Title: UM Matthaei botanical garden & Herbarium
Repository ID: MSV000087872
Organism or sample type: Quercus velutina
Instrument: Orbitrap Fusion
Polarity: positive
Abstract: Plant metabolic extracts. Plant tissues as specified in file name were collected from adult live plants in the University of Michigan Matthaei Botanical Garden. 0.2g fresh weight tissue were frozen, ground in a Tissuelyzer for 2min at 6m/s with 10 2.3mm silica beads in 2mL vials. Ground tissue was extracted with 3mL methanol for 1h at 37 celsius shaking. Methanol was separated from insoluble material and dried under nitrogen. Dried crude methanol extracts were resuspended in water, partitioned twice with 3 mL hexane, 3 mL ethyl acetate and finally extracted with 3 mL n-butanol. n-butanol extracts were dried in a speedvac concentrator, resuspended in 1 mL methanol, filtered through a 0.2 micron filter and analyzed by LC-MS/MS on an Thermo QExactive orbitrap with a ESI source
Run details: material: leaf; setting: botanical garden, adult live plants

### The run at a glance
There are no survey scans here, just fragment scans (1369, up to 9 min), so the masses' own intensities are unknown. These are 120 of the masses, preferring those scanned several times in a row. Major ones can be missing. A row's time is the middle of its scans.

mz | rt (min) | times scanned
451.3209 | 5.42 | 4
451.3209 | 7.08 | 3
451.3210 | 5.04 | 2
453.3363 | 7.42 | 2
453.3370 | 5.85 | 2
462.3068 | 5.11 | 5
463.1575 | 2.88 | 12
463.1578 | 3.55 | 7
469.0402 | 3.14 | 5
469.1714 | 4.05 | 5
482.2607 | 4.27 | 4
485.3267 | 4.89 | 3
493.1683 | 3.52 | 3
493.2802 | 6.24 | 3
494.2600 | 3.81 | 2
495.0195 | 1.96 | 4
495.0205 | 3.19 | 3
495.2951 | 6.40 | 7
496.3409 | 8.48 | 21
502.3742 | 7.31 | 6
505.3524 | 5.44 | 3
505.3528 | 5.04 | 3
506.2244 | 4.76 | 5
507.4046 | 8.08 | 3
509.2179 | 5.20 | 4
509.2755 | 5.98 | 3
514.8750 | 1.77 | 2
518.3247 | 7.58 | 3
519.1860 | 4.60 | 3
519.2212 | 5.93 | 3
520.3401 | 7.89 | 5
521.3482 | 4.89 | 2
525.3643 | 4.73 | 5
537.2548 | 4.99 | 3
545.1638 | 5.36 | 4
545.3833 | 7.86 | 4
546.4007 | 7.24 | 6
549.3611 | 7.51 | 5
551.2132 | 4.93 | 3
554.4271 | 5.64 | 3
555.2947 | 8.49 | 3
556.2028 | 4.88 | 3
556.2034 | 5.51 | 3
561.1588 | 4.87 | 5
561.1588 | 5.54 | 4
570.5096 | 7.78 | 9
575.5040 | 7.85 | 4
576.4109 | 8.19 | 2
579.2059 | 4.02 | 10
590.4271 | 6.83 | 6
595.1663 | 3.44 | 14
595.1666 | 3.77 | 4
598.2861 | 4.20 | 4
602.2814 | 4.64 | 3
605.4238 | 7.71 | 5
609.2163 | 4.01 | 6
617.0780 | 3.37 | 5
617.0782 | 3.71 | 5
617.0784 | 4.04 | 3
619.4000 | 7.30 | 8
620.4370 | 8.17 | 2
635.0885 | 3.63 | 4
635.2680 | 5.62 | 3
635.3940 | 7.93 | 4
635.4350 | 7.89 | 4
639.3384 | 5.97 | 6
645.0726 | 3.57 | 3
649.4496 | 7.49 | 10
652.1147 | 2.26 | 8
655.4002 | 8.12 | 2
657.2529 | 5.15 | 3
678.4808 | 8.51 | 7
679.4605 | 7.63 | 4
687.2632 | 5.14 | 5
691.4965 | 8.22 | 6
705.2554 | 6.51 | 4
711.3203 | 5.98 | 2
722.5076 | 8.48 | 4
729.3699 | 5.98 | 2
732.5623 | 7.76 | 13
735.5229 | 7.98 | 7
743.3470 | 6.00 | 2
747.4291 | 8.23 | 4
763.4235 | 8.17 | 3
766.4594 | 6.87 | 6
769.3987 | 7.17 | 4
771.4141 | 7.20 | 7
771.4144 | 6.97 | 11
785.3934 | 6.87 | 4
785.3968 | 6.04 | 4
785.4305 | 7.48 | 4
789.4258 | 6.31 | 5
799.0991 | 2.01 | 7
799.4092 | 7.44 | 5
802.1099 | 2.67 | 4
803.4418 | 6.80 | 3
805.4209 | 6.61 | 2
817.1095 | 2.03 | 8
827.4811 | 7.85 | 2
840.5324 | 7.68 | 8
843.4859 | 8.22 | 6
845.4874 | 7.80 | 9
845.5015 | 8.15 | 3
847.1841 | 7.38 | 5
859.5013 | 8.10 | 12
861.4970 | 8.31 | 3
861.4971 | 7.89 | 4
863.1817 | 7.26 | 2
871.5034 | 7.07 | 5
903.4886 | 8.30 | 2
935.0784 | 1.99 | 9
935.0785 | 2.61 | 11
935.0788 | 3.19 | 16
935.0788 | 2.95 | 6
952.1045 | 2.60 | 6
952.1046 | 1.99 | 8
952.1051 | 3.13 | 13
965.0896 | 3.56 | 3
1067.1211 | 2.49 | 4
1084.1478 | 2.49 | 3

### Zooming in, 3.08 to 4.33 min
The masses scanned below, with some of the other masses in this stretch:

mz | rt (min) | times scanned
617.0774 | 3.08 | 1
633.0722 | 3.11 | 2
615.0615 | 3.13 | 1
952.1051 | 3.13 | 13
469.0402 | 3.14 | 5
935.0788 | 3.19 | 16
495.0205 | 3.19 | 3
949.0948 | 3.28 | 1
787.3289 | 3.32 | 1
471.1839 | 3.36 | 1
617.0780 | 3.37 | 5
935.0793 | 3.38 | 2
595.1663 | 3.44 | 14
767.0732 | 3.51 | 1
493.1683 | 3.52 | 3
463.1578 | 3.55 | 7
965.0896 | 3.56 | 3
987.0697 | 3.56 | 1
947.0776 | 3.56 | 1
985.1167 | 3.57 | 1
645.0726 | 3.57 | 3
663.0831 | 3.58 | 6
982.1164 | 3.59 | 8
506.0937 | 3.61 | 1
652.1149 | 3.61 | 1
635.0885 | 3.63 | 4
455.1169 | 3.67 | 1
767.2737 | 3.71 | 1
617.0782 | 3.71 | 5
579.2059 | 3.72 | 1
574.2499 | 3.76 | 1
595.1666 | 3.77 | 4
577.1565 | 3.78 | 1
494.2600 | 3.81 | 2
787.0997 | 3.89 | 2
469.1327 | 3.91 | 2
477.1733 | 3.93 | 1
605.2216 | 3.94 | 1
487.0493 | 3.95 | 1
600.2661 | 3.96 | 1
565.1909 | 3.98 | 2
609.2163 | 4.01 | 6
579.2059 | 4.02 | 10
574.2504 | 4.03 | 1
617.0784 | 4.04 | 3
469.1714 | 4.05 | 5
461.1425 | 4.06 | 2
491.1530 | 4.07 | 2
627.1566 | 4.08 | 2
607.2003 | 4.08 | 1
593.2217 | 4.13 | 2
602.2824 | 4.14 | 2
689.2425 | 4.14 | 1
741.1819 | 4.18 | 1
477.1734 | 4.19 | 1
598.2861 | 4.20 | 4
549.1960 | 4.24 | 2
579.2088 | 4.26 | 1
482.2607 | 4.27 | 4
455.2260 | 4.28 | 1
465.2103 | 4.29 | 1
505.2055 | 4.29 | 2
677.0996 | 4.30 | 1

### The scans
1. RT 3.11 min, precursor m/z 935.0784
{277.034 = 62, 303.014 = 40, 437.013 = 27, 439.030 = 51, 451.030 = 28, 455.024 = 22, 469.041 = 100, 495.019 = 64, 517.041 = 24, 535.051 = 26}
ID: Likely formula C41H26O26 ([M+H]+, ion C41H27O26+). Likely class: Tannins.
Peak assignments: 535.051 C26H15O13+; 469.041 C22H13O12+; 455.024 C21H11O12+; 439.030 C21H11O11+; 277.034 C13H9O7+
Candidates for C41H26O26 [M+H]+, with the chance of each: Castalagin, O=C1OCC2OC(=O)c3cc(O)c(O)c(O)c3-c3c(O)c(O)c(O)c4c3C(=O)OC(C2OC(=O)c2cc(O)c(O)c(O)c2-c2c1cc(O)c(O)c2O)C1OC(=O)c2c-4c(O)c(O)c(O)c2C1O: 48%; O=C1OCC2OC(=O)c3cc(O)c(O)c(O)c3-c3c(O)c(O)c(O)c4c3C(=O)OC(C2OC(=O)c2cc(O)c(O)c(O)c2-c2cc1c(O)c(O)c2O)C1OC(=O)c2c-4c(O)c(O)c(O)c2C1O: 6%; O=C1OC2C(COC(=O)c3cc(O)c(O)c(O)c3-c3cc1c(O)c(O)c3O)OC(=O)c1cc(O)c(O)c(O)c1-c1c(O)c(O)c(O)c3c1C(=O)OC2C1OC(=O)c2c-3c(O)c(O)c(O)c2C1O: 4%; other: 42%

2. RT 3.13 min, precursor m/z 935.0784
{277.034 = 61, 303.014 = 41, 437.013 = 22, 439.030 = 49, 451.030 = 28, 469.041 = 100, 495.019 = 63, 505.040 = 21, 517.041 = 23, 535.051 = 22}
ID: Likely formula C41H26O26 ([M+H]+, ion C41H27O26+). Likely class: Tannins.
Peak assignments: 535.051 C26H15O13+; 505.040 C25H13O12+; 469.041 C22H13O12+; 439.030 C21H11O11+; 277.034 C13H9O7+
Candidates for C41H26O26 [M+H]+, with the chance of each: Castalagin, O=C1OCC2OC(=O)c3cc(O)c(O)c(O)c3-c3c(O)c(O)c(O)c4c3C(=O)OC(C2OC(=O)c2cc(O)c(O)c(O)c2-c2c1cc(O)c(O)c2O)C1OC(=O)c2c-4c(O)c(O)c(O)c2C1O: 48%; O=C1OCC2OC(=O)c3cc(O)c(O)c(O)c3-c3c(O)c(O)c(O)c4c3C(=O)OC(C2OC(=O)c2cc(O)c(O)c(O)c2-c2cc1c(O)c(O)c2O)C1OC(=O)c2c-4c(O)c(O)c(O)c2C1O: 6%; O=C1OC2C(COC(=O)c3cc(O)c(O)c(O)c3-c3cc1c(O)c(O)c3O)OC(=O)c1cc(O)c(O)c(O)c1-c1c(O)c(O)c(O)c3c1C(=O)OC2C1OC(=O)c2c-3c(O)c(O)c(O)c2C1O: 4%; other: 42%

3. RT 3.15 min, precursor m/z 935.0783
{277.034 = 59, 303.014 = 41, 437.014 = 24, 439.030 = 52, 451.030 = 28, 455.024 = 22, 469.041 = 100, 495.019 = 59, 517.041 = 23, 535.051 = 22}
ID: Likely formula C41H26O26 ([M+H]+, ion C41H27O26+). Likely class: Tannins.
Peak assignments: 535.051 C26H15O13+; 469.041 C22H13O12+; 455.024 C21H11O12+; 439.030 C21H11O11+; 277.034 C13H9O7+
Candidates for C41H26O26 [M+H]+, with the chance of each: Castalagin, O=C1OCC2OC(=O)c3cc(O)c(O)c(O)c3-c3c(O)c(O)c(O)c4c3C(=O)OC(C2OC(=O)c2cc(O)c(O)c(O)c2-c2c1cc(O)c(O)c2O)C1OC(=O)c2c-4c(O)c(O)c(O)c2C1O: 48%; O=C1OCC2OC(=O)c3cc(O)c(O)c(O)c3-c3c(O)c(O)c(O)c4c3C(=O)OC(C2OC(=O)c2cc(O)c(O)c(O)c2-c2cc1c(O)c(O)c2O)C1OC(=O)c2c-4c(O)c(O)c(O)c2C1O: 6%; O=C1OC2C(COC(=O)c3cc(O)c(O)c(O)c3-c3cc1c(O)c(O)c3O)OC(=O)c1cc(O)c(O)c(O)c1-c1c(O)c(O)c(O)c3c1C(=O)OC2C1OC(=O)c2c-3c(O)c(O)c(O)c2C1O: 4%; other: 42%

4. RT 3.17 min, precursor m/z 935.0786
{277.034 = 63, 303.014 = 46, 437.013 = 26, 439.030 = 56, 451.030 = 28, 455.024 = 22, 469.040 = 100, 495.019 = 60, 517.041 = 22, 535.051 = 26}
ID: Likely formula C41H26O26 ([M+H]+, ion C41H27O26+). Likely class: Tannins.
Peak assignments: 535.051 C26H15O13+; 469.040 C22H13O12+; 455.024 C21H11O12+; 439.030 C21H11O11+; 277.034 C13H9O7+
Candidates for C41H26O26 [M+H]+, with the chance of each: Castalagin, O=C1OCC2OC(=O)c3cc(O)c(O)c(O)c3-c3c(O)c(O)c(O)c4c3C(=O)OC(C2OC(=O)c2cc(O)c(O)c(O)c2-c2c1cc(O)c(O)c2O)C1OC(=O)c2c-4c(O)c(O)c(O)c2C1O: 48%; O=C1OCC2OC(=O)c3cc(O)c(O)c(O)c3-c3c(O)c(O)c(O)c4c3C(=O)OC(C2OC(=O)c2cc(O)c(O)c(O)c2-c2cc1c(O)c(O)c2O)C1OC(=O)c2c-4c(O)c(O)c(O)c2C1O: 6%; O=C1OC2C(COC(=O)c3cc(O)c(O)c(O)c3-c3cc1c(O)c(O)c3O)OC(=O)c1cc(O)c(O)c(O)c1-c1c(O)c(O)c(O)c3c1C(=O)OC2C1OC(=O)c2c-3c(O)c(O)c(O)c2C1O: 4%; other: 42%

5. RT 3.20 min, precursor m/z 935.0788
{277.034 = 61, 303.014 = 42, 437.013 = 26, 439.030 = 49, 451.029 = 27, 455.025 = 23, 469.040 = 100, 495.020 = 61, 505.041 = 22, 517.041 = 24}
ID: Likely formula C41H26O26 ([M+H]+, ion C41H27O26+). Likely class: Tannins.
Peak assignments: 505.041 C25H13O12+; 469.040 C22H13O12+; 455.025 C21H11O12+; 439.030 C21H11O11+; 277.034 C13H9O7+
Candidates for C41H26O26 [M+H]+, with the chance of each: Castalagin, O=C1OCC2OC(=O)c3cc(O)c(O)c(O)c3-c3c(O)c(O)c(O)c4c3C(=O)OC(C2OC(=O)c2cc(O)c(O)c(O)c2-c2c1cc(O)c(O)c2O)C1OC(=O)c2c-4c(O)c(O)c(O)c2C1O: 48%; O=C1OCC2OC(=O)c3cc(O)c(O)c(O)c3-c3c(O)c(O)c(O)c4c3C(=O)OC(C2OC(=O)c2cc(O)c(O)c(O)c2-c2cc1c(O)c(O)c2O)C1OC(=O)c2c-4c(O)c(O)c(O)c2C1O: 6%; O=C1OC2C(COC(=O)c3cc(O)c(O)c(O)c3-c3cc1c(O)c(O)c3O)OC(=O)c1cc(O)c(O)c(O)c1-c1c(O)c(O)c(O)c3c1C(=O)OC2C1OC(=O)c2c-3c(O)c(O)c(O)c2C1O: 4%; other: 42%

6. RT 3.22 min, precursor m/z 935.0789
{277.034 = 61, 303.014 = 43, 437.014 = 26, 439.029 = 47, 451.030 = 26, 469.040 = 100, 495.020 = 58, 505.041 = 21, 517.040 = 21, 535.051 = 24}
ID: Likely formula C41H26O26 ([M+H]+, ion C41H27O26+). Likely class: Tannins.
Peak assignments: 535.051 C26H15O13+; 505.041 C25H13O12+; 469.040 C22H13O12+; 439.029 C21H11O11+; 277.034 C13H9O7+
Candidates for C41H26O26 [M+H]+, with the chance of each: Castalagin, O=C1OCC2OC(=O)c3cc(O)c(O)c(O)c3-c3c(O)c(O)c(O)c4c3C(=O)OC(C2OC(=O)c2cc(O)c(O)c(O)c2-c2c1cc(O)c(O)c2O)C1OC(=O)c2c-4c(O)c(O)c(O)c2C1O: 48%; O=C1OCC2OC(=O)c3cc(O)c(O)c(O)c3-c3c(O)c(O)c(O)c4c3C(=O)OC(C2OC(=O)c2cc(O)c(O)c(O)c2-c2cc1c(O)c(O)c2O)C1OC(=O)c2c-4c(O)c(O)c(O)c2C1O: 6%; O=C1OC2C(COC(=O)c3cc(O)c(O)c(O)c3-c3cc1c(O)c(O)c3O)OC(=O)c1cc(O)c(O)c(O)c1-c1c(O)c(O)c(O)c3c1C(=O)OC2C1OC(=O)c2c-3c(O)c(O)c(O)c2C1O: 4%; other: 42%

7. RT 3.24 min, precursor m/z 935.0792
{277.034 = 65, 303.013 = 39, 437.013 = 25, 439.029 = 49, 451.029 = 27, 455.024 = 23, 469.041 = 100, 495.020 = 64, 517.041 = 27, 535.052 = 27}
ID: Likely formula C41H26O26 ([M+H]+, ion C41H27O26+). Likely class: Tannins.
Peak assignments: 535.052 C26H15O13+; 469.041 C22H13O12+; 455.024 C21H11O12+; 439.029 C21H11O11+; 277.034 C13H9O7+
Candidates for C41H26O26 [M+H]+, with the chance of each: Castalagin, O=C1OCC2OC(=O)c3cc(O)c(O)c(O)c3-c3c(O)c(O)c(O)c4c3C(=O)OC(C2OC(=O)c2cc(O)c(O)c(O)c2-c2c1cc(O)c(O)c2O)C1OC(=O)c2c-4c(O)c(O)c(O)c2C1O: 48%; O=C1OCC2OC(=O)c3cc(O)c(O)c(O)c3-c3c(O)c(O)c(O)c4c3C(=O)OC(C2OC(=O)c2cc(O)c(O)c(O)c2-c2cc1c(O)c(O)c2O)C1OC(=O)c2c-4c(O)c(O)c(O)c2C1O: 6%; O=C1OC2C(COC(=O)c3cc(O)c(O)c(O)c3-c3cc1c(O)c(O)c3O)OC(=O)c1cc(O)c(O)c(O)c1-c1c(O)c(O)c(O)c3c1C(=O)OC2C1OC(=O)c2c-3c(O)c(O)c(O)c2C1O: 4%; other: 42%

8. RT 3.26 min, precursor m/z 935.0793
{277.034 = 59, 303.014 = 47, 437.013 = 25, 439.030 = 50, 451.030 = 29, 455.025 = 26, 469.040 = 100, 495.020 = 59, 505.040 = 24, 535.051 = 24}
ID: Likely formula C41H26O26 ([M+H]+, ion C41H27O26+). Likely class: Tannins.
Peak assignments: 535.051 C26H15O13+; 505.040 C25H13O12+; 469.040 C22H13O12+; 455.025 C21H11O12+; 439.030 C21H11O11+; 277.034 C13H9O7+
Candidates for C41H26O26 [M+H]+, with the chance of each: Castalagin, O=C1OCC2OC(=O)c3cc(O)c(O)c(O)c3-c3c(O)c(O)c(O)c4c3C(=O)OC(C2OC(=O)c2cc(O)c(O)c(O)c2-c2c1cc(O)c(O)c2O)C1OC(=O)c2c-4c(O)c(O)c(O)c2C1O: 48%; O=C1OCC2OC(=O)c3cc(O)c(O)c(O)c3-c3c(O)c(O)c(O)c4c3C(=O)OC(C2OC(=O)c2cc(O)c(O)c(O)c2-c2cc1c(O)c(O)c2O)C1OC(=O)c2c-4c(O)c(O)c(O)c2C1O: 6%; O=C1OC2C(COC(=O)c3cc(O)c(O)c(O)c3-c3cc1c(O)c(O)c3O)OC(=O)c1cc(O)c(O)c(O)c1-c1c(O)c(O)c(O)c3c1C(=O)OC2C1OC(=O)c2c-3c(O)c(O)c(O)c2C1O: 4%; other: 42%

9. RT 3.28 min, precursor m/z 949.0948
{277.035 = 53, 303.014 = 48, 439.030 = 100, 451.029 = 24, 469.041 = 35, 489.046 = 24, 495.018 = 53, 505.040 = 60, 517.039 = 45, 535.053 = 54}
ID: Tentatively COC1c2c(O)c(O)c(O)c3c2C(=O)OC1C1OC(=O)c2c(c(O)c(O)c(O)c2-3)-c2c(cc(O)c(O)c2O)C(=O)OC2COC(=O)c3cc(O)c(O)c(O)c3-c3c(cc(O)c(O)c3O)C(=O)OC21 or a related isomer (C42H28O26, [M+H]+). Likely class: Tannins.
Peak assignments: 535.053 C26H15O13+; 505.040 C25H13O12+; 489.046 C25H13O11+; 469.041 C22H13O12+; 439.030 C21H11O11+; 277.035 C13H9O7+

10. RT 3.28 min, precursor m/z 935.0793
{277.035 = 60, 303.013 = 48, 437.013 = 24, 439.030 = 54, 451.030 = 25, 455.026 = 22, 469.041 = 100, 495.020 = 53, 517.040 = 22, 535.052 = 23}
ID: Likely formula C41H26O26 ([M+H]+, ion C41H27O26+). Likely class: Tannins.
Peak assignments: 535.052 C26H15O13+; 469.041 C22H13O12+; 455.026 C21H11O12+; 439.030 C21H11O11+; 277.035 C13H9O7+
Candidates for C41H26O26 [M+H]+, with the chance of each: Castalagin, O=C1OCC2OC(=O)c3cc(O)c(O)c(O)c3-c3c(O)c(O)c(O)c4c3C(=O)OC(C2OC(=O)c2cc(O)c(O)c(O)c2-c2c1cc(O)c(O)c2O)C1OC(=O)c2c-4c(O)c(O)c(O)c2C1O: 48%; O=C1OCC2OC(=O)c3cc(O)c(O)c(O)c3-c3c(O)c(O)c(O)c4c3C(=O)OC(C2OC(=O)c2cc(O)c(O)c(O)c2-c2cc1c(O)c(O)c2O)C1OC(=O)c2c-4c(O)c(O)c(O)c2C1O: 6%; O=C1OC2C(COC(=O)c3cc(O)c(O)c(O)c3-c3cc1c(O)c(O)c3O)OC(=O)c1cc(O)c(O)c(O)c1-c1c(O)c(O)c(O)c3c1C(=O)OC2C1OC(=O)c2c-3c(O)c(O)c(O)c2C1O: 4%; other: 42%

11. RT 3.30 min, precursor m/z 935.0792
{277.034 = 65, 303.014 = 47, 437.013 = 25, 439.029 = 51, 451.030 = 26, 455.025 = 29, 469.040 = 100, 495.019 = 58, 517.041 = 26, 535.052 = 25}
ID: Likely formula C41H26O26 ([M+H]+, ion C41H27O26+). Likely class: Tannins.
Peak assignments: 535.052 C26H15O13+; 469.040 C22H13O12+; 455.025 C21H11O12+; 439.029 C21H11O11+; 277.034 C13H9O7+
Candidates for C41H26O26 [M+H]+, with the chance of each: Castalagin, O=C1OCC2OC(=O)c3cc(O)c(O)c(O)c3-c3c(O)c(O)c(O)c4c3C(=O)OC(C2OC(=O)c2cc(O)c(O)c(O)c2-c2c1cc(O)c(O)c2O)C1OC(=O)c2c-4c(O)c(O)c(O)c2C1O: 48%; O=C1OCC2OC(=O)c3cc(O)c(O)c(O)c3-c3c(O)c(O)c(O)c4c3C(=O)OC(C2OC(=O)c2cc(O)c(O)c(O)c2-c2cc1c(O)c(O)c2O)C1OC(=O)c2c-4c(O)c(O)c(O)c2C1O: 6%; O=C1OC2C(COC(=O)c3cc(O)c(O)c(O)c3-c3cc1c(O)c(O)c3O)OC(=O)c1cc(O)c(O)c(O)c1-c1c(O)c(O)c(O)c3c1C(=O)OC2C1OC(=O)c2c-3c(O)c(O)c(O)c2C1O: 4%; other: 42%

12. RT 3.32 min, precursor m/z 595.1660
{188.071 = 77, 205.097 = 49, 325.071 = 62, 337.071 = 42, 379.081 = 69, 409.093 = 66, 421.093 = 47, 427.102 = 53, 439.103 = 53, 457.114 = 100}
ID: The ion is C27H31O15+.
Peak assignments: 457.114 C23H21O10+ loss of C4H10O5; 427.102 C22H19O9+ loss of C5H12O6; 337.071 C19H13O6+; 325.071 C18H13O6+

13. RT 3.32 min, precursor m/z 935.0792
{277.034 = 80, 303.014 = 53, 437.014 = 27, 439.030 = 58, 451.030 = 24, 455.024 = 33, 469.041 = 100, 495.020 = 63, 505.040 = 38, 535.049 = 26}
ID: Likely formula C41H26O26 ([M+H]+, ion C41H27O26+). Likely class: Tannins.
Peak assignments: 505.040 C25H13O12+; 469.041 C22H13O12+; 455.024 C21H11O12+; 439.030 C21H11O11+; 277.034 C13H9O7+
Candidates for C41H26O26 [M+H]+, with the chance of each: Castalagin, O=C1OCC2OC(=O)c3cc(O)c(O)c(O)c3-c3c(O)c(O)c(O)c4c3C(=O)OC(C2OC(=O)c2cc(O)c(O)c(O)c2-c2c1cc(O)c(O)c2O)C1OC(=O)c2c-4c(O)c(O)c(O)c2C1O: 48%; O=C1OCC2OC(=O)c3cc(O)c(O)c(O)c3-c3c(O)c(O)c(O)c4c3C(=O)OC(C2OC(=O)c2cc(O)c(O)c(O)c2-c2cc1c(O)c(O)c2O)C1OC(=O)c2c-4c(O)c(O)c(O)c2C1O: 6%; O=C1OC2C(COC(=O)c3cc(O)c(O)c(O)c3-c3cc1c(O)c(O)c3O)OC(=O)c1cc(O)c(O)c(O)c1-c1c(O)c(O)c(O)c3c1C(=O)OC2C1OC(=O)c2c-3c(O)c(O)c(O)c2C1O: 4%; other: 42%

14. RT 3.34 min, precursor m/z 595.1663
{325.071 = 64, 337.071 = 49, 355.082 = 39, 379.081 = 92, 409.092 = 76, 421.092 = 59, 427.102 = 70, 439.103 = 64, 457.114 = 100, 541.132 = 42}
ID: Putatively Vicenin 2 (C27H30O15, [M+H]+): O1C(CO)C(O)C(O)C(O)C1c1c(O)c(C2OC(CO)C(O)C(O)C2O)c2oc(-c3ccc(O)cc3)cc(=O)c2c1O. Belongs to Flavonoids.
Peak assignments: 541.132 C27H25O12+ loss of 3 H2O; 457.114 C23H21O10+ loss of C4H10O5; 427.102 C22H19O9+ loss of C5H12O6; 355.082 C19H15O7+; 337.071 C19H13O6+; 325.071 C18H13O6+

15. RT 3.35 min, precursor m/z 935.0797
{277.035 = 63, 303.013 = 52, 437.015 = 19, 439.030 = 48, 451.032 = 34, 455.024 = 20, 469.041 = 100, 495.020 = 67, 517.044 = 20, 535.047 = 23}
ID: Likely formula C41H26O26 ([M+H]+, ion C41H27O26+). Likely class: Tannins.
Peak assignments: 469.041 C22H13O12+; 455.024 C21H11O12+; 439.030 C21H11O11+; 277.035 C13H9O7+
Candidates for C41H26O26 [M+H]+, with the chance of each: Castalagin, O=C1OCC2OC(=O)c3cc(O)c(O)c(O)c3-c3c(O)c(O)c(O)c4c3C(=O)OC(C2OC(=O)c2cc(O)c(O)c(O)c2-c2c1cc(O)c(O)c2O)C1OC(=O)c2c-4c(O)c(O)c(O)c2C1O: 48%; O=C1OCC2OC(=O)c3cc(O)c(O)c(O)c3-c3c(O)c(O)c(O)c4c3C(=O)OC(C2OC(=O)c2cc(O)c(O)c(O)c2-c2cc1c(O)c(O)c2O)C1OC(=O)c2c-4c(O)c(O)c(O)c2C1O: 6%; O=C1OC2C(COC(=O)c3cc(O)c(O)c(O)c3-c3cc1c(O)c(O)c3O)OC(=O)c1cc(O)c(O)c(O)c1-c1c(O)c(O)c(O)c3c1C(=O)OC2C1OC(=O)c2c-3c(O)c(O)c(O)c2C1O: 4%; other: 42%

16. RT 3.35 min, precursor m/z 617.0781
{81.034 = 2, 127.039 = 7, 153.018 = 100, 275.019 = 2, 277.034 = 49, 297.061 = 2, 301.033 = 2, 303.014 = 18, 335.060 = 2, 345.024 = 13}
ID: The ion is C27H21O17+. Likely class: Tannins.
Peak assignments: 345.024 C16H9O9+; 277.034 C13H9O7+; 153.018 C7H5O4+; 127.039 C6H7O3+

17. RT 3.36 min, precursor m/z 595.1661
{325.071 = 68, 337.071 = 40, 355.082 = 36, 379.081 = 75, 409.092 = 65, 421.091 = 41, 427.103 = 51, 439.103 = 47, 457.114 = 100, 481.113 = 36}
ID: [M+H]+, C27H30O15, O=c1cc(-c2ccc(O)cc2)oc2c(C3OC(CO)C(O)C(O)C3O)c(O)c(C3OC(CO)C(O)C(O)C3O)c(O)c12, Vicenin 2 [level 2]. Compound class: Phenylpropanoids and polyketides > Flavonoids.
Peak assignments: 481.113 C25H21O10+; 457.114 C23H21O10+ loss of C4H10O5; 427.103 C22H19O9+ loss of C5H12O6; 355.082 C19H15O7+; 337.071 C19H13O6+; 325.071 C18H13O6+

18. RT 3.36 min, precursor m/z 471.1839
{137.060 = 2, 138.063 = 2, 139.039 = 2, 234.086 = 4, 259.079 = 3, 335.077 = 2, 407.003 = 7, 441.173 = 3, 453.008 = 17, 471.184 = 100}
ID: Ion formula probably C20H32NaO11+. This spectrum alone may not be enough to confirm it.

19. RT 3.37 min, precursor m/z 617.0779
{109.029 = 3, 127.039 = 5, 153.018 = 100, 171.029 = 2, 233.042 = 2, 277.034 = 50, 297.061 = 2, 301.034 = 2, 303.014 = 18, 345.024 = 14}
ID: The ion is C27H21O17+. Likely class: Tannins.
Peak assignments: 345.024 C16H9O9+; 277.034 C13H9O7+; 153.018 C7H5O4+; 127.039 C6H7O3+

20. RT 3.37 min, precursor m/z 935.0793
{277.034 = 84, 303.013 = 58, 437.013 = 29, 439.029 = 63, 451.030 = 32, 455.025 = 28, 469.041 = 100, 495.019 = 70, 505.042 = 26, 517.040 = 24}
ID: Likely formula C41H26O26 ([M+H]+, ion C41H27O26+). Likely class: Tannins.
Peak assignments: 505.042 C25H13O12+; 469.041 C22H13O12+; 455.025 C21H11O12+; 439.029 C21H11O11+; 277.034 C13H9O7+
Candidates for C41H26O26 [M+H]+, with the chance of each: Castalagin, O=C1OCC2OC(=O)c3cc(O)c(O)c(O)c3-c3c(O)c(O)c(O)c4c3C(=O)OC(C2OC(=O)c2cc(O)c(O)c(O)c2-c2c1cc(O)c(O)c2O)C1OC(=O)c2c-4c(O)c(O)c(O)c2C1O: 48%; O=C1OCC2OC(=O)c3cc(O)c(O)c(O)c3-c3c(O)c(O)c(O)c4c3C(=O)OC(C2OC(=O)c2cc(O)c(O)c(O)c2-c2cc1c(O)c(O)c2O)C1OC(=O)c2c-4c(O)c(O)c(O)c2C1O: 6%; O=C1OC2C(COC(=O)c3cc(O)c(O)c(O)c3-c3cc1c(O)c(O)c3O)OC(=O)c1cc(O)c(O)c(O)c1-c1c(O)c(O)c(O)c3c1C(=O)OC2C1OC(=O)c2c-3c(O)c(O)c(O)c2C1O: 4%; other: 42%

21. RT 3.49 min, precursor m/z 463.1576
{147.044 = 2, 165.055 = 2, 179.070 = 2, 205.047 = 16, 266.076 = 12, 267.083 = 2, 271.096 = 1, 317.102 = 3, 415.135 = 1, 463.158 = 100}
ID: Tentatively COc1cc(C(O)C(CO)Oc2c(OC)cc(C(O)C(O)CO)cc2OC)ccc1O (C21H28O10, [M+Na]+).
Peak assignments: 463.158 C21H28NaO10+ precursor; 415.135 C20H24NaO8+ loss of CH4O2; 317.102 C17H17O6+; 271.096 C16H15O4+; 267.083 C11H16NaO6+ loss of C10H12O4; 266.076 C11H15NaO6+•; 205.047 C9H10NaO4+; 179.070 C10H11O3+; 165.055 C9H9O3+; 147.044 C9H7O2+
Candidates for C21H28O10 [M+Na]+, with the chance of each: COc1cc(C(O)C(CO)Oc2c(OC)cc(C(O)C(O)CO)cc2OC)ccc1O: 70%; other: 30%

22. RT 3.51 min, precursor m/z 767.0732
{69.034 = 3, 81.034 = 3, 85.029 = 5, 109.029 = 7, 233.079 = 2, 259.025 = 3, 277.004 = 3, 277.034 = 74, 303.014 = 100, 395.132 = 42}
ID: Ion formula probably C34H23O21+. Likely class: Tannins.
Peak assignments: 277.034 C13H9O7+; 109.029 C6H5O2+; 85.029 C4H5O2+

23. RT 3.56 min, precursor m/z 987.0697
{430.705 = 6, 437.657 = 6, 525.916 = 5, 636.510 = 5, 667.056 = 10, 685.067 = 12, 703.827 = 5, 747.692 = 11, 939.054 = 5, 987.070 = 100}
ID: Ion formula probably C42H28NaO27+. This ion alone may not settle the call.

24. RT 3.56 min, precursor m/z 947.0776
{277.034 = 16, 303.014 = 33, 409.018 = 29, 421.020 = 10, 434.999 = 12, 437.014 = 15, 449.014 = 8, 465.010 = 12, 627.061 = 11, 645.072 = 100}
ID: Ion formula probably C42H27O26+.
Peak assignments: 627.061 C28H19O17+; 277.034 C13H9O7+

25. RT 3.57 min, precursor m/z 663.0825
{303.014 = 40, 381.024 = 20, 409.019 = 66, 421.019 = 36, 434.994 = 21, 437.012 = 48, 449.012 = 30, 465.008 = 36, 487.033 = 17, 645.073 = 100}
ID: Likely formula C28H22O19 ([M+H]+, ion C28H23O19+).
Peak assignments: 645.073 C28H21O18+ loss of H2O

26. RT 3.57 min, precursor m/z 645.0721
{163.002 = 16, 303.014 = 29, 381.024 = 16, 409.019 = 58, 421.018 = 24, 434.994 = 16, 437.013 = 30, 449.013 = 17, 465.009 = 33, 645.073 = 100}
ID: Likely formula C28H20O18 ([M+H]+, ion C28H21O18+). Likely class: Tannins.

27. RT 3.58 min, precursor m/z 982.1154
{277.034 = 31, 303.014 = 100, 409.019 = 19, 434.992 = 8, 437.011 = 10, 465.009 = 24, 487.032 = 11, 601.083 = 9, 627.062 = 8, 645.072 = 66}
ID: Likely formula C42H28O27 ([M+NH4]+, ion C42H32NO27+). Likely class: Tannins.
Peak assignments: 645.072 C28H21O18+; 627.062 C28H19O17+; 601.083 C27H21O16+; 277.034 C13H9O7+

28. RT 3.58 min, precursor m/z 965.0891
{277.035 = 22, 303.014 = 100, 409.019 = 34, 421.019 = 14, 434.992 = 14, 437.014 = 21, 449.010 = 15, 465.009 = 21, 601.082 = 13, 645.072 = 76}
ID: Likely formula C42H28O27 ([M+H]+, ion C42H29O27+). Likely class: Tannins.
Peak assignments: 645.072 C28H21O18+; 601.082 C27H21O16+; 277.035 C13H9O7+

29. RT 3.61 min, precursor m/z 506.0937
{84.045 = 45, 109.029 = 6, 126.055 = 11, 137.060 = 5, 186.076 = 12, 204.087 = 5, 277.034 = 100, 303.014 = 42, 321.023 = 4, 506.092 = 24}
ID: Precursor ion composition C22H20NO13+; no structure assigned.
Peak assignments: 506.092 C22H20NO13+ precursor; 277.034 C13H9O7+; 186.076 C8H12NO4+; 137.060 C8H9O2+; 109.029 C6H5O2+

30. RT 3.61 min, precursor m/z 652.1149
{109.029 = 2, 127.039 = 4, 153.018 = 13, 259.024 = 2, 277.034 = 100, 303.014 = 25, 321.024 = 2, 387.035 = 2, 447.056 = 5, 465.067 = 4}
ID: C27H22O18, seen as [M+NH4]+. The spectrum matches Corilagin, O=C(OC1OC2COC(=O)c3cc(O)c(O)c(O)c3-c3c(cc(O)c(O)c3O)C(=O)OC(C2O)C1O)c1cc(O)c(O)c(O)c1 (MSI level 2). Isomers are not excluded. (Phenylpropanoids and polyketides > Tannins).
Peak assignments: 465.067 C20H17O13+ loss of C7H9NO5; 321.024 C14H9O9+; 277.034 C13H9O7+; 127.039 C6H7O3+

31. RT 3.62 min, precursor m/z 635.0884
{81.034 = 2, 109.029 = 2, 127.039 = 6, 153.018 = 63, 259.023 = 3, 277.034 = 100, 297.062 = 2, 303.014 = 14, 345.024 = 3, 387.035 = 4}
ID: Elutes with scan 30, and the two masses fit one molecule, C27H22O18, as [M+NH4]+ there and [M+H]+ here. The ion is then C27H23O18+.
Peak assignments: 387.035 C18H11O10+; 277.034 C13H9O7+; 153.018 C7H5O4+; 127.039 C6H7O3+

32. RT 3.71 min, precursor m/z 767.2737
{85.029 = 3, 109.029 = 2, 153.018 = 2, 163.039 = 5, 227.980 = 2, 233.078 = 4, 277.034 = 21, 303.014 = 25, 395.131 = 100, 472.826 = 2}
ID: Ion formula probably C34H48NaO18+.
Peak assignments: 395.131 C17H24NaO9+; 277.034 C13H9O7+; 163.039 C9H7O3+

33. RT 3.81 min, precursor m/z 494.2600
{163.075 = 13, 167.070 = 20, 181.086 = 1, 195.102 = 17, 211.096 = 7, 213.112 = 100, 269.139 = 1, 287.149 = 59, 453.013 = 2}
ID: Likely formula C22H36O11 ([M+NH4]+, ion C22H40NO11+).
Peak assignments: 287.149 C14H23O6+; 213.112 C11H17O4+; 211.096 C11H15O4+; 195.102 C11H15O3+; 167.070 C9H11O3+; 163.075 C10H11O2+

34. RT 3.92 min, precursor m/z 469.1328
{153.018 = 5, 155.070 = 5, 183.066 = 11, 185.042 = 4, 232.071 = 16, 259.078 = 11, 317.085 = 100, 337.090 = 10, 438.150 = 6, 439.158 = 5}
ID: Likely formula C19H26O12 ([M+Na]+, ion C19H26NaO12+).
Peak assignments: 337.090 C14H18NaO8+ loss of C5H8O4; 317.085 C11H18NaO9+ loss of C8H8O3; 259.078 C9H16NaO7+; 232.071 C11H13NaO4+•; 183.066 C9H11O4+; 155.070 C8H11O3+; 153.018 C7H5O4+

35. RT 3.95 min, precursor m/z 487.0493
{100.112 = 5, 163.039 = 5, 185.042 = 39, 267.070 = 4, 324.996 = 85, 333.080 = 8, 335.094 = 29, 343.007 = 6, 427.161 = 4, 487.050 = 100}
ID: Neutral losses: C6H10O5 to 324.996. Fragments with one fitting formula: 100.112 C6H14N+.

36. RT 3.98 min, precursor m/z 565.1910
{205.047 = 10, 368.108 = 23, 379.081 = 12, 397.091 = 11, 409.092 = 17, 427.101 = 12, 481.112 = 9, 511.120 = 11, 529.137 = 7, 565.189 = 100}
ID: Likely formula C25H34O13 ([M+Na]+, ion C25H34NaO13+).
Peak assignments: 565.189 C25H34NaO13+ precursor; 427.101 C22H19O9+; 409.092 C22H17O8+; 368.108 C15H21NaO9+•; 205.047 C9H10NaO4+
Candidates for C25H34O13 [M+Na]+, with the chance of each: COc1cc(C(O)C(CO)Oc2c(O)cc(CCCO)cc2OC2OC(CO)C(O)C(O)C2O)ccc1O: 24%; other: 76%

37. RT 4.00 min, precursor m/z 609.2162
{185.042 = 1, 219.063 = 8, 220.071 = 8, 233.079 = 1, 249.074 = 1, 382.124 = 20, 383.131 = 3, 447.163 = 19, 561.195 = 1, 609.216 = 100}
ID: Likely formula C27H38O14 ([M+Na]+, ion C27H38NaO14+). Likely class: Lignan glycosides.
Peak assignments: 609.216 C27H38NaO14+ precursor; 561.195 C26H34NaO12+ loss of CH4O2; 447.163 C21H28NaO9+ loss of C6H10O5; 383.131 C16H24NaO9+; 382.124 C16H23NaO9+•; 220.071 C10H13NaO4+•; 219.063 C10H12NaO4+; 185.042 C6H10NaO5+
Candidates for C27H38O14 [M+Na]+, with the chance of each: COc1cc(C(O)C(CO)Oc2c(OC)cc(CCCO)cc2OC2OC(CO)C(O)C(O)C2O)cc(OC)c1O (in silico): 8%; COc1cc(C(C)O)cc(OC)c1OC(CO)C(O)c1cc(OC)c(OC2OC(CO)C(O)C(O)C2O)c(OC)c1 (in silico): 6%; other: 86%

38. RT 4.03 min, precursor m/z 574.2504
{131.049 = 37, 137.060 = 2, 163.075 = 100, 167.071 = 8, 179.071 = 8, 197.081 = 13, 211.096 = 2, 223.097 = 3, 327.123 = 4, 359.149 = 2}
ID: Ion formula probably C26H40NO13+. This ion alone may not settle the call.
Peak assignments: 197.081 C10H13O4+; 179.071 C10H11O3+; 167.071 C9H11O3+; 163.075 C10H11O2+; 131.049 C9H7O+

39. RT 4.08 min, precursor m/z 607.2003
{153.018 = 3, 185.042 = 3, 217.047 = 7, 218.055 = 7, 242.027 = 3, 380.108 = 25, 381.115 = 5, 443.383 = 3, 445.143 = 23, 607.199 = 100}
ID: Likely formula C27H36O14 ([M+Na]+, ion C27H36NaO14+).
Peak assignments: 607.199 C27H36NaO14+ precursor; 381.115 C16H22NaO9+; 380.108 C16H21NaO9+•; 218.055 C10H11NaO4+•; 217.047 C10H10NaO4+; 185.042 C6H10NaO5+; 153.018 C7H5O4+

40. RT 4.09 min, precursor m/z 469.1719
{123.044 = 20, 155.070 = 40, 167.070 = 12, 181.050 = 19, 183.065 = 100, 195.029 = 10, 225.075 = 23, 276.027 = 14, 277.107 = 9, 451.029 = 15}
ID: Likely formula C22H28O11 ([M+H]+, ion C22H29O11+).
Peak assignments: 277.107 C15H17O5+ loss of C7H12O6; 276.027 C13H8O7+•; 225.075 C11H13O5+; 195.029 C9H7O5+; 183.065 C9H11O4+; 181.050 C9H9O4+; 167.070 C9H11O3+; 155.070 C8H11O3+; 123.044 C7H7O2+
Candidates for C22H28O11 [M+H]+, with the chance of each: COc1cc(C(=O)C(CO)Oc2c(OC)cc(C(O)C(O)CO)cc2OC)cc(OC)c1O (in silico): 13%; other: 87%

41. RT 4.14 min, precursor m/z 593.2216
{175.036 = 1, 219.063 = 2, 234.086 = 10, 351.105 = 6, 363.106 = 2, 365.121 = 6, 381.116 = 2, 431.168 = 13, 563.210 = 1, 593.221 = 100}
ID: Likely formula C27H38O13 ([M+Na]+, ion C27H38NaO13+). Likely class: Lignan glycosides.
Peak assignments: 593.221 C27H38NaO13+ precursor; 563.210 C26H36NaO12+ loss of CH2O; 431.168 C21H28NaO8+ loss of C6H10O5; 381.116 C16H22NaO9+; 365.121 C16H22NaO8+; 363.106 C16H20NaO8+; 351.105 C15H20NaO8+; 234.086 C11H15NaO4+•; 219.063 C10H12NaO4+; 175.036 C8H8NaO3+
Candidates for C27H38O13 [M+Na]+, with the chance of each: COc1cc(C(O)C(CO)Oc2c(OC)cc(CCCO)cc2OC)ccc1OC1OC(CO)C(O)C(O)C1O: 43%; other: 57%

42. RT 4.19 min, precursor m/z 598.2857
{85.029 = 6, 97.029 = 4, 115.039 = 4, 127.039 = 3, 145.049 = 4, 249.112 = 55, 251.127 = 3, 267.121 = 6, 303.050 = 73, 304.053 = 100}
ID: Likely formula C29H40O12 ([M+NH4]+, ion C29H44NO12+). Likely class: Lignan glycosides.
Peak assignments: 303.050 C15H11O7+; 249.112 C14H17O4+; 145.049 C6H9O4+; 115.039 C5H7O3+; 85.029 C4H5O2+

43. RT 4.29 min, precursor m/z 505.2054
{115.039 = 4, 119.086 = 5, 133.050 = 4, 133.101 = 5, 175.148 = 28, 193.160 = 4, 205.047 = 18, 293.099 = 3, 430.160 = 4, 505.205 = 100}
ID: Likely formula C24H34O10 ([M+Na]+, ion C24H34NaO10+).
Peak assignments: 505.205 C24H34NaO10+ precursor; 430.160 C21H27NaO8+•; 293.099 C13H18NaO6+; 205.047 C9H10NaO4+; 193.160 C13H21O+; 175.148 C13H19+; 133.101 C10H13+; 133.050 C5H9O4+; 119.086 C9H11+; 115.039 C5H7O3+
Candidates for C24H34O10 [M+Na]+, with the chance of each: COc1cc(C(O)C(CO)Oc2c(OC)cc(CCCO)cc2OC)ccc1OC(CO)CO: 7%; COc1cc(CCCO)cc(OC(CO)C(O)c2cc(OC)c(OC(CO)CO)c(OC)c2)c1: 3%; other: 90%

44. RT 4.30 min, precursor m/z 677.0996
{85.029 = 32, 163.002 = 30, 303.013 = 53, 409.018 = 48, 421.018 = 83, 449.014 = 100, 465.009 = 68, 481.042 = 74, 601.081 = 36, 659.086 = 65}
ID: Likely formula C29H24O19 ([M+H]+, ion C29H25O19+).
Peak assignments: 659.086 C29H23O18+ loss of H2O; 601.081 C27H21O16+ loss of C2H4O3; 481.042 C23H13O12+ loss of C6H12O7; 85.029 C4H5O2+
Candidates for C29H24O19 [M+H]+, with the chance of each: CCOC(=O)C1(O)C(=O)C2=C3C(=O)OC(C2O)C2OC(=O)c4c(c(O)c(O)c(O)c4C31)-c1c(cc(O)c(O)c1O)C(=O)OC(CO)C2O: 15%; other: 85%

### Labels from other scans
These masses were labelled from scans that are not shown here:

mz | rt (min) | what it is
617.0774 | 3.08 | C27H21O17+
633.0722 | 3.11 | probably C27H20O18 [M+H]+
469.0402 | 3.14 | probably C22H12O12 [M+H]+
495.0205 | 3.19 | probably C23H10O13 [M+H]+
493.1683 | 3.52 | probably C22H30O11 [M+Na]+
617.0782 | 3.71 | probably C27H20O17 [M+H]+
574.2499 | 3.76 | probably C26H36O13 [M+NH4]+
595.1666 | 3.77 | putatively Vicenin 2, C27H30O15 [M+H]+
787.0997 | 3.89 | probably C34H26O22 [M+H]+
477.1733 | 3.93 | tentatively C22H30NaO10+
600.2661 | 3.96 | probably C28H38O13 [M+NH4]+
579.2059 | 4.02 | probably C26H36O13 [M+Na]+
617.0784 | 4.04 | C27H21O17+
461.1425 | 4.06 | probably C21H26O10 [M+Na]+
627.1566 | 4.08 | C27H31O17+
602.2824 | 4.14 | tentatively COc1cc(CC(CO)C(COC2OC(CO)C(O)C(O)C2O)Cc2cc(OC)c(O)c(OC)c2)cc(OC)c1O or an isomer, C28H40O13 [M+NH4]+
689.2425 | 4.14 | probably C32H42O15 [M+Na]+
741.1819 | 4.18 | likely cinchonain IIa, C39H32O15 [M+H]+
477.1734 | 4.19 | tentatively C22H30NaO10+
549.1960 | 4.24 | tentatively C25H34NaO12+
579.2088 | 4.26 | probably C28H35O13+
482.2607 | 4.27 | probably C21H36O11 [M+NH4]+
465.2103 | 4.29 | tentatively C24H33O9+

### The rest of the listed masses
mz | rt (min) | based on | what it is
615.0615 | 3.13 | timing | probably [M+H-H2O]+ of the molecule that gives 633.0722 (C27H20O18)
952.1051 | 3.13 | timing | probably [M+NH4]+ of the molecule that gives 935.0788 (C41H26O26)
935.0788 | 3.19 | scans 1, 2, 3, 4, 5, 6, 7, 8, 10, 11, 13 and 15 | probably C41H26O26 [M+H]+
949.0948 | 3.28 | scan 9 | tentatively COC1c2c(O)c(O)c(O)c3c2C(=O)OC1C1OC(=O)c2c(c(O)c(O)c(O)c2-3)-c2c(cc(O)c(O)c2O)C(=O)OC2COC(=O)c3cc(O)c(O)c(O)c3-c3c(cc(O)c(O)c3O)C(=O)OC21 or an isomer, C42H28O26 [M+H]+
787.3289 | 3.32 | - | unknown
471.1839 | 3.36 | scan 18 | tentatively C20H32NaO11+
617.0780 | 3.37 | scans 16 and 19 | C27H21O17+
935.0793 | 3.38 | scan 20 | probably C41H26O26 [M+H]+
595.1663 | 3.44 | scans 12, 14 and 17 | putatively Vicenin 2, C27H30O15 [M+H]+
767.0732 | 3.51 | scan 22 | tentatively C34H23O21+
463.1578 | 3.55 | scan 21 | tentatively COc1cc(C(O)C(CO)Oc2c(OC)cc(C(O)C(O)CO)cc2OC)ccc1O, C21H28O10 [M+Na]+
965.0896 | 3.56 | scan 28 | probably C42H28O27 [M+H]+
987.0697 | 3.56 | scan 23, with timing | probably [M+Na]+ of the molecule that gives 965.0896 (C42H28O27)
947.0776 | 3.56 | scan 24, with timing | probably [M+H-H2O]+ of the molecule that gives 965.0896 (C42H28O27)
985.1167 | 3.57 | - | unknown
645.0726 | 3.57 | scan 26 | probably C28H20O18 [M+H]+
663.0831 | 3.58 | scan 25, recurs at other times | probably C28H22O19 [M+H]+ (perhaps background, or a peak's tail)
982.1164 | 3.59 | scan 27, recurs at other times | probably C42H28O27 [M+NH4]+ (perhaps background, or a peak's tail)
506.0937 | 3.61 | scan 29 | C22H20NO13+
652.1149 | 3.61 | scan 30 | putatively Corilagin or an isomer, C27H22O18 [M+NH4]+
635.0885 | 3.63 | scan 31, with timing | probably [M+H]+ of the molecule that gives 652.1149 (putatively Corilagin or an isomer)
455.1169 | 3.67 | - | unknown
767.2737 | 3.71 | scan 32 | tentatively C34H48NaO18+
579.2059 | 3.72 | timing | probably [M+Na]+ of the molecule that gives 574.2499 (C26H36O13)
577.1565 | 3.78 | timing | probably [M+H-H2O]+ of the molecule that gives 595.1666 (putatively Vicenin 2)
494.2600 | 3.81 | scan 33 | probably C22H36O11 [M+NH4]+
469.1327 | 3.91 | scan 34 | probably C19H26O12 [M+Na]+
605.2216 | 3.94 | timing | probably [M+Na]+ of the molecule that gives 600.2661 (C28H38O13)
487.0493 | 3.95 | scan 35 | unknown
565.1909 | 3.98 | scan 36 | probably C25H34O13 [M+Na]+
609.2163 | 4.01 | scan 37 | probably C27H38O14 [M+Na]+
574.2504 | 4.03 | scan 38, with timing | probably [M+NH4]+ of the molecule that gives 579.2059 (C26H36O13)
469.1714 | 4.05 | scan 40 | probably C22H28O11 [M+H]+
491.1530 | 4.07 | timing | probably [M+Na]+ of the molecule that gives 469.1714 (C22H28O11)
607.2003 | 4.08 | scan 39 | probably C27H36O14 [M+Na]+
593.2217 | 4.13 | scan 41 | probably C27H38O13 [M+Na]+
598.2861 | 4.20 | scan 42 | probably C29H40O12 [M+NH4]+
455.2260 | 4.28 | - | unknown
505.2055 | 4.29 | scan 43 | probably C24H34O10 [M+Na]+
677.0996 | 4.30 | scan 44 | probably C29H24O19 [M+H]+

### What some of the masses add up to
- At 3.11 min, 2 masses probably come from one molecule, C27H20O18: 633.0722 [M+H]+ and 615.0615 [M+H-H2O]+.
- At 3.19 min, 2 masses probably come from one molecule, C41H26O26: 935.0788 [M+H]+ and 952.1051 [M+NH4]+.
- At 3.56 min, 3 masses probably come from one molecule, C42H28O27: 965.0896 [M+H]+, 987.0697 [M+Na]+ and 947.0776 [M+H-H2O]+.
- At 3.61 min, 2 masses probably come from one molecule, putatively Corilagin or an isomer (C27H22O18): 652.1149 [M+NH4]+ and 635.0885 [M+H]+.
- At 3.76 min, 2 masses probably come from one molecule, C26H36O13: 574.2499 [M+NH4]+ and 579.2059 [M+Na]+.
- At 3.77 min, 2 masses probably come from one molecule, putatively Vicenin 2 (C27H30O15): 595.1666 [M+H]+ and 577.1565 [M+H-H2O]+.
- At 3.96 min, 2 masses probably come from one molecule, C28H38O13: 600.2661 [M+NH4]+ and 605.2216 [M+Na]+.
- At 4.02 min, 2 masses probably come from one molecule, C26H36O13: 579.2059 [M+Na]+ and 574.2504 [M+NH4]+.
- At 4.05 min, 2 masses probably come from one molecule, C22H28O11: 469.1714 [M+H]+ and 491.1530 [M+Na]+.